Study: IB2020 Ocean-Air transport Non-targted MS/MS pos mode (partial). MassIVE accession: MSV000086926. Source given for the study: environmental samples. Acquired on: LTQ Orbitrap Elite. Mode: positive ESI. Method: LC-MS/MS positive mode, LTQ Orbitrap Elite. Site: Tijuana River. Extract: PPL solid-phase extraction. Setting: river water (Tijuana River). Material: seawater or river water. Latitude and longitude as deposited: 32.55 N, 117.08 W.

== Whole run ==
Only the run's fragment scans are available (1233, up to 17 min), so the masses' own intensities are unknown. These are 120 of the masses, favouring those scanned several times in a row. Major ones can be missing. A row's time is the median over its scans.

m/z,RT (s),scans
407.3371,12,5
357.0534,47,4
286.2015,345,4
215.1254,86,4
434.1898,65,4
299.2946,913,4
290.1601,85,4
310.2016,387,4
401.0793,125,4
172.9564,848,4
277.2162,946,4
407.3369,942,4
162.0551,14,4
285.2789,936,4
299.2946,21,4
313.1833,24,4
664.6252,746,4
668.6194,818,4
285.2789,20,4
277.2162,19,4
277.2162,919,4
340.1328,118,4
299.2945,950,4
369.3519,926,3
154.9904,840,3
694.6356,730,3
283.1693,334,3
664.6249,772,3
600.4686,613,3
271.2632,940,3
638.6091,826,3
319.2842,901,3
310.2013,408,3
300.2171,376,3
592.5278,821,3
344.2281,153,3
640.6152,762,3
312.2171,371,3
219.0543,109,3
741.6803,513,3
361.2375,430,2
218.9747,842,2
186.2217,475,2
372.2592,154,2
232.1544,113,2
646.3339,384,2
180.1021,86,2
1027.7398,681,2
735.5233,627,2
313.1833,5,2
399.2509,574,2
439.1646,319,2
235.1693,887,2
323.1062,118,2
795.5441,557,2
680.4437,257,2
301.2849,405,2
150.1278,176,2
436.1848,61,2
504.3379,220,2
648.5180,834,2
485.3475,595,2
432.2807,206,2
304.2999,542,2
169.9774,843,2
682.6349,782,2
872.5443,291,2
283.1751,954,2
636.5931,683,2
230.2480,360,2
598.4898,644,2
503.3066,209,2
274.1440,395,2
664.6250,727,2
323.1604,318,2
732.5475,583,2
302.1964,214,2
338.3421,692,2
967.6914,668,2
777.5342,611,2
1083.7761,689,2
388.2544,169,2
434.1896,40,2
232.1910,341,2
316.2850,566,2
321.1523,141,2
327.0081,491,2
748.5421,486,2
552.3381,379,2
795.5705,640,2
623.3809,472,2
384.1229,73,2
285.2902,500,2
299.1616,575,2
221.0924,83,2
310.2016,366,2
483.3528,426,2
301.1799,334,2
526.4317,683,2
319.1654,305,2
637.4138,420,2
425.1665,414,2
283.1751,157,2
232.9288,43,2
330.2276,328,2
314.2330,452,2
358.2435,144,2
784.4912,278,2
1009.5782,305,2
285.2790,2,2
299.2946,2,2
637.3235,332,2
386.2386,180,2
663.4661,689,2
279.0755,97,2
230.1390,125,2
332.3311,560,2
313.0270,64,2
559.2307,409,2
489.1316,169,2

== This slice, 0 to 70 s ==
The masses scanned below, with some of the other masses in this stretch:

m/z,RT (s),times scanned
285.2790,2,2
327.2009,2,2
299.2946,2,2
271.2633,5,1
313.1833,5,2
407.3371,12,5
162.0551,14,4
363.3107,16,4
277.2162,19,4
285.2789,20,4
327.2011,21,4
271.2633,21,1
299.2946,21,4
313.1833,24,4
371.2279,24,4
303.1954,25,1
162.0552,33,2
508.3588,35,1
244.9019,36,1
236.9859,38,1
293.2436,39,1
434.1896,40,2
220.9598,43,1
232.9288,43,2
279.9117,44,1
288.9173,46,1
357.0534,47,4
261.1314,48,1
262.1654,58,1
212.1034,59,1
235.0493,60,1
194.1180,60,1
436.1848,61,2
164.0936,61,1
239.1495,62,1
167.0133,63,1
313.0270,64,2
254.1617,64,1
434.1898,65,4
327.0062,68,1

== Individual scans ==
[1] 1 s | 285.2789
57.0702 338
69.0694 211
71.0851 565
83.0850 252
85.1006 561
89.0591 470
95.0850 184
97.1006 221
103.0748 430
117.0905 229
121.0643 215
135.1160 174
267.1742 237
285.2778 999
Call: Tentatively stearic acid, CCCCCCCCCCCCCCCCCC(=O)O or a related isomer (C18H36O2, [M+H]+). Class: Fatty Acyls.
Peak formulas, by exact mass:
- 57.0702 C4H9+
- 69.0694 C5H9+
- 71.0851 C5H11+
- 83.0850 C6H11+
- 85.1006 C6H13+
- 95.0850 C7H11+
- 97.1006 C7H13+
- 103.0748 C5H11O2+
- 117.0905 C6H13O2+
- 135.1160 C10H15+
- 285.2778 precursor

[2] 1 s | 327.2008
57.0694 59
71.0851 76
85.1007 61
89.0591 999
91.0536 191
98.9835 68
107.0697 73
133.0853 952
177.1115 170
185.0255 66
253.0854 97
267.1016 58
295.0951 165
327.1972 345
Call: Likely heptaethylene glycol, OCCOCCOCCOCCOCCOCCOCCO or a close isomer (C14H30O8, [M+H]+).
Ranked candidates for C14H30O8 [M+H]+:
- heptaethylene glycol, OCCOCCOCCOCCOCCOCCOCCO, p=0.44
- not listed, p=0.56
Peak formulas, by exact mass:
- 57.0694 C4H9+
- 71.0851 C5H11+
- 85.1007 C6H13+
- 89.0591 C4H9O2+
- 91.0536 C7H7+
- 107.0697 C4H11O3+
- 133.0853 C6H13O3+
- 177.1115 C8H17O4+
- 327.1972 precursor

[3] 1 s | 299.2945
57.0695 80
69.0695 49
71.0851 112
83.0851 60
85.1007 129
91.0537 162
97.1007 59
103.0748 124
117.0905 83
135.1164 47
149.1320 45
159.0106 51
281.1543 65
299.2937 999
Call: Likely formula C19H38O2 ([M+H]+, ion C19H39O2+).
Ranked candidates for C19H38O2 [M+H]+:
- Methyl stearate, CCCCCCCCCCCCCCCCCC(=O)OC, p=0.20
- not listed, p=0.80
Peak formulas, by exact mass:
- 57.0695 C4H9+
- 69.0695 C5H9+
- 71.0851 C5H11+
- 83.0851 C6H11+
- 85.1007 C6H13+
- 97.1007 C7H13+
- 103.0748 C5H11O2+
- 117.0905 C6H13O2+
- 135.1164 C10H15+
- 149.1320 C11H17+
- 299.2937 precursor

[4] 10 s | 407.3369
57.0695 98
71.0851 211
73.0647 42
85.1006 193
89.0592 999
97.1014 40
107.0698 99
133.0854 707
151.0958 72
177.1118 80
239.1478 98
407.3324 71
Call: Putatively Laureth-5 (C22H46O6, [M+H]+): CCCCCCCCCCCCOCCOCCOCCOCCOCCO Branching and double-bond position are not determined by this spectrum. Class: Organooxygen compounds.
Peak formulas, by exact mass:
- 57.0695 C4H9+
- 71.0851 C5H11+
- 73.0647 C4H9O+
- 85.1006 C6H13+
- 97.1014 C7H13+
- 151.0958 C6H15O4+
- 239.1478 C10H23O6+
- 407.3324 precursor

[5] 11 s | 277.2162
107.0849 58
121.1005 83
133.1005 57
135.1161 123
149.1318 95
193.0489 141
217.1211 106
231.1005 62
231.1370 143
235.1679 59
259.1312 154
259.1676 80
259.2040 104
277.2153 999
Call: The ion is C18H29O2+.
Peak formulas, by exact mass:
- 107.0849 C8H11+
- 121.1005 C9H13+
- 133.1005 C10H13+
- 135.1161 C10H15+
- 149.1318 C11H17+
- 235.1679 C15H23O2+ (loss of C3H6)
- 259.2040 C18H27O+ (loss of H2O)
- 277.2153 precursor

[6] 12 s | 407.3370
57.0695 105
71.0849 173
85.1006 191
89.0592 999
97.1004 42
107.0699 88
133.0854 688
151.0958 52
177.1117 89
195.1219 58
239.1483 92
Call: Neutral formula C22H46O6 ([M+H]+); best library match Laureth-5, SMILES CCCCCCCCCCCCOCCOCCOCCOCCOCCO. Chain, branch and double-bond positions are not determined. (Organooxygen compounds).
Peak formulas, by exact mass:
- 57.0695 C4H9+
- 71.0849 C5H11+
- 85.1006 C6H13+
- 97.1004 C7H13+
- 151.0958 C6H15O4+
- 195.1219 C8H19O5+
- 239.1483 C10H23O6+

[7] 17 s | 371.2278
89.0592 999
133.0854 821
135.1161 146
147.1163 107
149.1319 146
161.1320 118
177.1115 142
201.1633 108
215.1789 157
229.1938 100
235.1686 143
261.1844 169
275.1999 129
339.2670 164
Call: Likely Octaethylene glycol, OCCOCCOCCOCCOCCOCCOCCOCCO or a close isomer (C16H34O9, [M+H]+).
Ranked candidates for C16H34O9 [M+H]+:
- Octaethylene glycol, OCCOCCOCCOCCOCCOCCOCCOCCO, p=0.30
- not listed, p=0.70
Peak formulas, by exact mass:
- 89.0592 C4H9O2+
- 133.0854 C6H13O3+
- 135.1161 C10H15+
- 147.1163 C11H15+
- 149.1319 C11H17+
- 161.1320 C12H17+
- 177.1115 C8H17O4+
- 201.1633 C15H21+
- 235.1686 C15H23O2+

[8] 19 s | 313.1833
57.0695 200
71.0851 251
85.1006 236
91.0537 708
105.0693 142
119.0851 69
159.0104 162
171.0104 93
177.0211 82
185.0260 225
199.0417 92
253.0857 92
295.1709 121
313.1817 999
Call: The ion is C17H29O3S+. Class: Benzene and substituted derivatives.
Peak formulas, by exact mass:
- 57.0695 C4H9+
- 71.0851 C5H11+
- 85.1006 C6H13+
- 91.0537 C7H7+
- 105.0693 C8H9+
- 119.0851 C9H11+
- 159.0104 C6H7O3S+
- 171.0104 C7H7O3S+
- 185.0260 C8H9O3S+
- 199.0417 C9H11O3S+
- 295.1709 C17H27O2S+ (loss of H2O)
- 313.1817 precursor

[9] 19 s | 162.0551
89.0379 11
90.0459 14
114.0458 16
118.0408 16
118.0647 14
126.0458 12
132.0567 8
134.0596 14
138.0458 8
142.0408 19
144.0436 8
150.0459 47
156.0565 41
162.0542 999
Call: The ion is C9H8NO2+.

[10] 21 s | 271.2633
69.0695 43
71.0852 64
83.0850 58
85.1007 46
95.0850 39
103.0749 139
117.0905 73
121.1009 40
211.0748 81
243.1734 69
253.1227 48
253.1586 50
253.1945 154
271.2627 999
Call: The ion is C17H35O2+. Class: Fatty Acyls.
Peak formulas, by exact mass:
- 69.0695 C5H9+
- 71.0852 C5H11+
- 83.0850 C6H11+
- 85.1007 C6H13+
- 95.0850 C7H11+
- 103.0749 C5H11O2+
- 117.0905 C6H13O2+
- 121.1009 C9H13+
- 271.2627 precursor

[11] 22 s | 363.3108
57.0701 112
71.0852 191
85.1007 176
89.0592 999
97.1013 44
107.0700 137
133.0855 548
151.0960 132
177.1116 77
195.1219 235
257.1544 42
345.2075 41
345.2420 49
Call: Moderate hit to 3,6,9,12-Tetraoxatetracosan-1-ol, CCCCCCCCCCCCOCCOCCOCCOCCO; C20H42O5 as [M+H]+. The formula is firmer than the structure. Chain isomers are possible.
Peak formulas, by exact mass:
- 57.0701 C4H9+
- 71.0852 C5H11+
- 85.1007 C6H13+
- 97.1013 C7H13+
- 107.0700 C4H11O3+
- 151.0960 C6H15O4+
- 195.1219 C8H19O5+

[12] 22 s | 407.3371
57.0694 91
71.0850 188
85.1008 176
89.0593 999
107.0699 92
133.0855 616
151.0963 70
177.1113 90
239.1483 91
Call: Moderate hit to Laureth-5, CCCCCCCCCCCCOCCOCCOCCOCCOCCO; C22H46O6 as [M+H]+. The formula is firmer than the structure. The spectrum does not place double bonds or branches. Belongs to Organic oxygen compounds > Organooxygen compounds.
Peak formulas, by exact mass:
- 57.0694 C4H9+
- 71.0850 C5H11+
- 85.1008 C6H13+
- 151.0963 C6H15O4+
- 239.1483 C10H23O6+

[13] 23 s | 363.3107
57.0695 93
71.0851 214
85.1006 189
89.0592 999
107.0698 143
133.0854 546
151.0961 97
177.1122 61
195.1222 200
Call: [M+H]+ of C20H42O5: 3,6,9,12-Tetraoxatetracosan-1-ol, CCCCCCCCCCCCOCCOCCOCCOCCO, or an isomer much like it. Class: Organooxygen compounds.
Ranked candidates for C20H42O5 [M+H]+:
- 3,6,9,12-Tetraoxatetracosan-1-ol, CCCCCCCCCCCCOCCOCCOCCOCCO, p=0.32
- 2-[2-[2-[2-(3-methylundecoxy)ethoxy]ethoxy]ethoxy]ethanol, CCCCCCCCC(C)CCOCCOCCOCCOCCO, p=0.04
- not listed, p=0.64
Peak formulas, by exact mass:
- 57.0695 C4H9+
- 71.0851 C5H11+
- 85.1006 C6H13+
- 107.0698 C4H11O3+
- 151.0961 C6H15O4+
- 195.1222 C8H19O5+

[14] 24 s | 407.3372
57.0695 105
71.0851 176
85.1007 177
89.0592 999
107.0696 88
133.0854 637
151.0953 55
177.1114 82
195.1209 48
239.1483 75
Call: Level 2: Laureth-5 | C22H46O6 | [M+H]+ | C(CCCCCCCC)CCCOCCOCCOCCOCCOCCO The spectrum does not place double bonds or branches. (Organic oxygen compounds > Organooxygen compounds).
Peak formulas, by exact mass:
- 57.0695 C4H9+
- 71.0851 C5H11+
- 85.1007 C6H13+
- 151.0953 C6H15O4+
- 195.1209 C8H19O5+
- 239.1483 C10H23O6+

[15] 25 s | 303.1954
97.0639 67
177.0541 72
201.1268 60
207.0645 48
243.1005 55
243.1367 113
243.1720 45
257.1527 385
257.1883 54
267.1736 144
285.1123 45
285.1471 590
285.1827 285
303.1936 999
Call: The ion is C19H27O3+.
Ranked candidates for C19H26O3 [M+H]+:
- formestane, CC12CCC3C(CCC4=C(O)C(=O)CCC43C)C1CCC2=O, p=0.05
- 9alpha-hydroxy-androst-4-ene-3,17-dione, CC12CCC3(O)C(CCC4=CC(=O)CCC43C)C1CCC2=O, p=0.05
- CC12CCC3C(CC=C4CC(=O)CCC43C)C1CC(O)C2=O, p=0.04
- CC12CCC3C(CCC4=CC(=O)CCC43C)C1CC(=O)OC2, p=0.03
- not listed, p=0.83
Peak formulas, by exact mass:
- 97.0639 C6H9O+
- 177.0541 C10H9O3+
- 201.1268 C14H17O+
- 243.1367 C16H19O2+ (loss of C3H8O)
- 257.1527 C17H21O2+ (loss of C2H6O)
- 257.1883 C18H25O+ (loss of CH2O2)
- 267.1736 C19H23O+ (loss of 2 H2O)
- 285.1827 C19H25O2+ (loss of H2O)
- 303.1936 precursor

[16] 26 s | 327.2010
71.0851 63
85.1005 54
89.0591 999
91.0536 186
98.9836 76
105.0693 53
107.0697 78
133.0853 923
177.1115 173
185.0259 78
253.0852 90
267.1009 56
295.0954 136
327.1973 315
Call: Likely heptaethylene glycol, OCCOCCOCCOCCOCCOCCOCCO or a close isomer (C14H30O8, [M+H]+).
Ranked candidates for C14H30O8 [M+H]+:
- heptaethylene glycol, OCCOCCOCCOCCOCCOCCOCCO, p=0.44
- not listed, p=0.56
Peak formulas, by exact mass:
- 71.0851 C5H11+
- 85.1005 C6H13+
- 89.0591 C4H9O2+
- 91.0536 C7H7+
- 105.0693 C8H9+
- 107.0697 C4H11O3+
- 133.0853 C6H13O3+
- 177.1115 C8H17O4+
- 327.1973 precursor

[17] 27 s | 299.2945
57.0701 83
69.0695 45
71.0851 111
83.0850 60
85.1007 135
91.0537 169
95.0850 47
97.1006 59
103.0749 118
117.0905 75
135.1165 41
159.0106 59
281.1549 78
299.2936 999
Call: Likely formula C19H38O2 ([M+H]+, ion C19H39O2+).
Ranked candidates for C19H38O2 [M+H]+:
- Methyl stearate, CCCCCCCCCCCCCCCCCC(=O)OC, p=0.20
- not listed, p=0.80
Peak formulas, by exact mass:
- 57.0701 C4H9+
- 69.0695 C5H9+
- 71.0851 C5H11+
- 83.0850 C6H11+
- 85.1007 C6H13+
- 95.0850 C7H11+
- 97.1006 C7H13+
- 103.0749 C5H11O2+
- 117.0905 C6H13O2+
- 135.1165 C10H15+
- 299.2936 precursor

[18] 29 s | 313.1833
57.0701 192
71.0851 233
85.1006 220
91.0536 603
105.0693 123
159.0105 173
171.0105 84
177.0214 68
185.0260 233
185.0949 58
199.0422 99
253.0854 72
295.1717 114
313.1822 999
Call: Likely formula C17H28O3S ([M+H]+, ion C17H29O3S+). Class: Benzene and substituted derivatives.
Peak formulas, by exact mass:
- 57.0701 C4H9+
- 71.0851 C5H11+
- 85.1006 C6H13+
- 91.0536 C7H7+
- 105.0693 C8H9+
- 159.0105 C6H7O3S+
- 171.0105 C7H7O3S+
- 185.0260 C8H9O3S+
- 199.0422 C9H11O3S+
- 295.1717 C17H27O2S+ (loss of H2O)
- 313.1822 precursor

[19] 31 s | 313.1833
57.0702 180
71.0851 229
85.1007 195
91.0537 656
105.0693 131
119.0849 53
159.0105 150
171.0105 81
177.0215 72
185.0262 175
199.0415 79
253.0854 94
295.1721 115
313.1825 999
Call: The ion is C17H29O3S+. Class: Benzene and substituted derivatives.
Peak formulas, by exact mass:
- 57.0702 C4H9+
- 71.0851 C5H11+
- 85.1007 C6H13+
- 91.0537 C7H7+
- 105.0693 C8H9+
- 119.0849 C9H11+
- 159.0105 C6H7O3S+
- 171.0105 C7H7O3S+
- 185.0262 C8H9O3S+
- 199.0415 C9H11O3S+
- 295.1721 C17H27O2S+ (loss of H2O)
- 313.1825 precursor

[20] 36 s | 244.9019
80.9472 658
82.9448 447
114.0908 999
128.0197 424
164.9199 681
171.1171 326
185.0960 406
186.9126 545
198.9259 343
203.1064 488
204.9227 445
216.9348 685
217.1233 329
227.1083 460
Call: Likely inorganic or metal-containing ion.

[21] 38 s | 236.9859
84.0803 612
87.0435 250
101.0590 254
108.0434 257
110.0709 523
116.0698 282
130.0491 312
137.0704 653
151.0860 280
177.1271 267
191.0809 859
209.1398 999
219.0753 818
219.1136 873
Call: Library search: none. No formula scored well.

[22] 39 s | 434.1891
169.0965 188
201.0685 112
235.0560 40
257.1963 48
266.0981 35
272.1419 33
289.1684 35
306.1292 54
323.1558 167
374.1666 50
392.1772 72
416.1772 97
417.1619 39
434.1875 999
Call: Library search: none. Tentative formulas, best first: C25H28N3O2S+ 0.42. Mass differences fit H2O to 416.1772, C2H2O to 392.1772, C2H4O2 to 374.1666. Small ions: 169.0965 C8H13N2O2+.

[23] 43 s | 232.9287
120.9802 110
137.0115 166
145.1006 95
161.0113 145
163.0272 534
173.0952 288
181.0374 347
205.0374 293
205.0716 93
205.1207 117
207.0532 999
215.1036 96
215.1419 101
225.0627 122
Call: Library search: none. No formula scored well.

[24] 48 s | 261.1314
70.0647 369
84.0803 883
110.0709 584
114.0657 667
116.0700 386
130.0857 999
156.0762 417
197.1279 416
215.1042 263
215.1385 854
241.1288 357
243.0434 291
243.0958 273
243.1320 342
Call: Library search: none. No formula scored well. Small ions: 156.0762 C6H10N3O2+, 130.0857 C6H12NO2+, 116.0700 C5H10NO2+, 114.0657 C4H8N3O+, 110.0709 C5H8N3+, 84.0803 C5H10N+, 70.0647 C4H8N+. Often a marker: 110.0709 (histidine immonium), 84.0803 (lysine or pipecolate immonium), 70.0647 (proline immonium); isomers are possible.

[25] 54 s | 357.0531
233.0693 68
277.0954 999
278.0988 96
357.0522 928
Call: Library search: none. Tentative formulas, best first: C17H13N2O5S+ 0.08. Mass differences fit SO3 to 277.0954.

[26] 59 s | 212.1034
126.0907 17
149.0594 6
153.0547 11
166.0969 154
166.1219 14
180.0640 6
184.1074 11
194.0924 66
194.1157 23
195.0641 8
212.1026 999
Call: Likely formula C9H13N3O3 ([M+H]+, ion C9H14N3O3+).
Peak formulas, by exact mass:
- 126.0907 C7H12NO+ (loss of C2H2N2O2)
- 153.0547 C8H9O3+ (loss of CH5N3)
- 166.0969 C8H12N3O+ (loss of CH2O2)
- 184.1074 C8H14N3O2+ (loss of CO)
- 194.0924 C9H12N3O2+ (loss of H2O)
- 212.1026 precursor

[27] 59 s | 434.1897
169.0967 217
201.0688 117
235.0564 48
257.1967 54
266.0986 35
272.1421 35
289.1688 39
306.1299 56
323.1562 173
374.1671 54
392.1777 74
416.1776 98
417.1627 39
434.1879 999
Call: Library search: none. Tentative formulas, best first: C25H28N3O2S+ 0.57; C19H29N3NaO7+ 0.22. The first would be C25H27N3O2S as [M+H]+. Under C25H28N3O2S+: assigned product ions: 417.1627 C25H25N2O2S+, 416.1776 C25H26N3OS+, 392.1777 C23H26N3OS+, 374.1671 C23H24N3S+, 323.1562 C20H23N2S+, 306.1299 C20H20NS+, 289.1688 C20H21N2+, 266.0986 C17H16NS+, 235.0564 C16H11S+, 169.0967 C8H13N2O2+. Mass differences fit H2O to 416.1776, C2H2O to 392.1777, C2H4O2 to 374.1671.

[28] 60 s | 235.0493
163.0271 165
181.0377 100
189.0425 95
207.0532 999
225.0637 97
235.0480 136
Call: Likely metal adduct ion.

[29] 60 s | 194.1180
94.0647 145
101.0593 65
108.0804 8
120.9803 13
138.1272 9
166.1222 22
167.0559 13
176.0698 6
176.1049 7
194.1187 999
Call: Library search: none. Tentative formulas, best first: C11H16NO2+ 0.88. The first would be C11H15NO2 as [M+H]+. Under C11H16NO2+: peaks explained: 166.1222 C10H16NO+, 138.1272 C9H16N+, 108.0804 C7H10N+, 101.0593 C5H9O2+, 94.0647 C6H8N+. Mass differences fit CO to 166.1222.

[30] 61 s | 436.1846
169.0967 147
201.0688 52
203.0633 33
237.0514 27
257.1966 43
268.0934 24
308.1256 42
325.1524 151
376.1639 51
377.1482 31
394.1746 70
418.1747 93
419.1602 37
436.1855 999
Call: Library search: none. No formula scored well. Small ions: 169.0967 C8H13N2O2+.

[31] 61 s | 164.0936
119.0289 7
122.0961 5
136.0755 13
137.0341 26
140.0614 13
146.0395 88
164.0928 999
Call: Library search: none. No formula scored well. Small ions: 136.0755 C8H10NO+, 122.0961 C8H12N+. Often a marker: 136.0755 (tyrosine immonium); isomers are possible.

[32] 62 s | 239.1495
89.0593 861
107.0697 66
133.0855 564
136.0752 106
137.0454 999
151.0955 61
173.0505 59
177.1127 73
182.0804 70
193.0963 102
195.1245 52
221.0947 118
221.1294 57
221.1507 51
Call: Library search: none. No formula scored well. Small ions: 137.0454 C5H5N4O+, 136.0752 C8H10NO+, 133.0855 C6H13O3+, 107.0697 C4H11O3+, 89.0593 C4H9O2+. Often a marker: 133.0855 (polyethylene glycol unit), 89.0593 (polyethylene glycol unit); isomers are possible.

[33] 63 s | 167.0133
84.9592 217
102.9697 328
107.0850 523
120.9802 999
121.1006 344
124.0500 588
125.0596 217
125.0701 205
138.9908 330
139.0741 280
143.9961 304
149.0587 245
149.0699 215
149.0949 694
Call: Likely inorganic or metal-containing ion. This scan alone may not settle the call.

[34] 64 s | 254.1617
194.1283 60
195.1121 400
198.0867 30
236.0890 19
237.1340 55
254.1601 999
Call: Tentatively Verpacamide A, NC(N)=NCCCC1NC(=O)C2CCCN2C1=O or a related isomer (C11H19N5O2, [M+H]+). Class: Carboxylic acids and derivatives.
Peak formulas, by exact mass:
- 194.1283 C10H16N3O+ (loss of CH4N2O)
- 195.1121 C10H15N2O2+ (loss of CH5N3)
- 237.1340 C11H17N4O2+ (loss of NH3)
- 254.1601 precursor

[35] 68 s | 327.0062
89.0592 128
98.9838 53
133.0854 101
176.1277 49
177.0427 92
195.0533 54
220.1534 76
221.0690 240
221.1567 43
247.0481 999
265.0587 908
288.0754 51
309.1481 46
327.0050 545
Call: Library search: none. No formula scored well. Mass differences fit SO3 to 247.0481. Small ions: 89.0592 C4H9O2+.

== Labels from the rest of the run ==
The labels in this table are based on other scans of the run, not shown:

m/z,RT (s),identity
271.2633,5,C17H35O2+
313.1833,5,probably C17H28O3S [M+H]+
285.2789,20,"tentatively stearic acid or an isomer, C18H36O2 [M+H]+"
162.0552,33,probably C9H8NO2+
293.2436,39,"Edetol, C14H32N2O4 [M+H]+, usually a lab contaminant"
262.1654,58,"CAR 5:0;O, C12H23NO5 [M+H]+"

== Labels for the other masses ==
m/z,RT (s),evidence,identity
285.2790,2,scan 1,"tentatively stearic acid or an isomer, C18H36O2 [M+H]+"
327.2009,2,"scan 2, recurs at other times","likely heptaethylene glycol or an isomer, C14H30O8 [M+H]+, usually a lab contaminant (perhaps background, or a peak's tail)"
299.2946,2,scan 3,probably C19H38O2 [M+H]+
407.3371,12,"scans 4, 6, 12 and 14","putatively Laureth-5 or an isomer, C22H46O6 [M+H]+, usually a lab contaminant"
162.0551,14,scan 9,probably C9H8NO2+
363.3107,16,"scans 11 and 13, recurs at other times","3,6,9,12-Tetraoxatetracosan-1-ol or an isomer, C20H42O5 [M+H]+, usually a lab contaminant (perhaps background, or a peak's tail)"
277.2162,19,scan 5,C18H29O2+
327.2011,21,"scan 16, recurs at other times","likely heptaethylene glycol or an isomer, C14H30O8 [M+H]+, usually a lab contaminant (perhaps background, or a peak's tail)"
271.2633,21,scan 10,C17H35O2+
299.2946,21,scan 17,probably C19H38O2 [M+H]+
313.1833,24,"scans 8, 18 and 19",probably C17H28O3S [M+H]+
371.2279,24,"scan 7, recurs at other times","likely Octaethylene glycol or an isomer, C16H34O9 [M+H]+, usually a lab contaminant (perhaps background, or a peak's tail)"
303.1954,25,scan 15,C19H27O3+
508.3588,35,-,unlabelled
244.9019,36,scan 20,probably an inorganic or metal-containing ion
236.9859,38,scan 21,unlabelled
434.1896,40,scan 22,unlabelled
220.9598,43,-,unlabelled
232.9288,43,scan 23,unlabelled
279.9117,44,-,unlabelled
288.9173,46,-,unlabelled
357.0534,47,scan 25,unlabelled
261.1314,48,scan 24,unlabelled
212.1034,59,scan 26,probably C9H13N3O3 [M+H]+
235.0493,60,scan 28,probably a metal adduct ion
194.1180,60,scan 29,unlabelled
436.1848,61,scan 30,unlabelled
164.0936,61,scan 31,unlabelled
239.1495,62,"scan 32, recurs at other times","unlabelled (perhaps background, or a peak's tail)"
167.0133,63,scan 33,probably an inorganic or metal-containing ion
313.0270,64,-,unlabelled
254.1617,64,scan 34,"tentatively Verpacamide A or an isomer, C11H19N5O2 [M+H]+"
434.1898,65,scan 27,unlabelled
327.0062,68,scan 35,unlabelled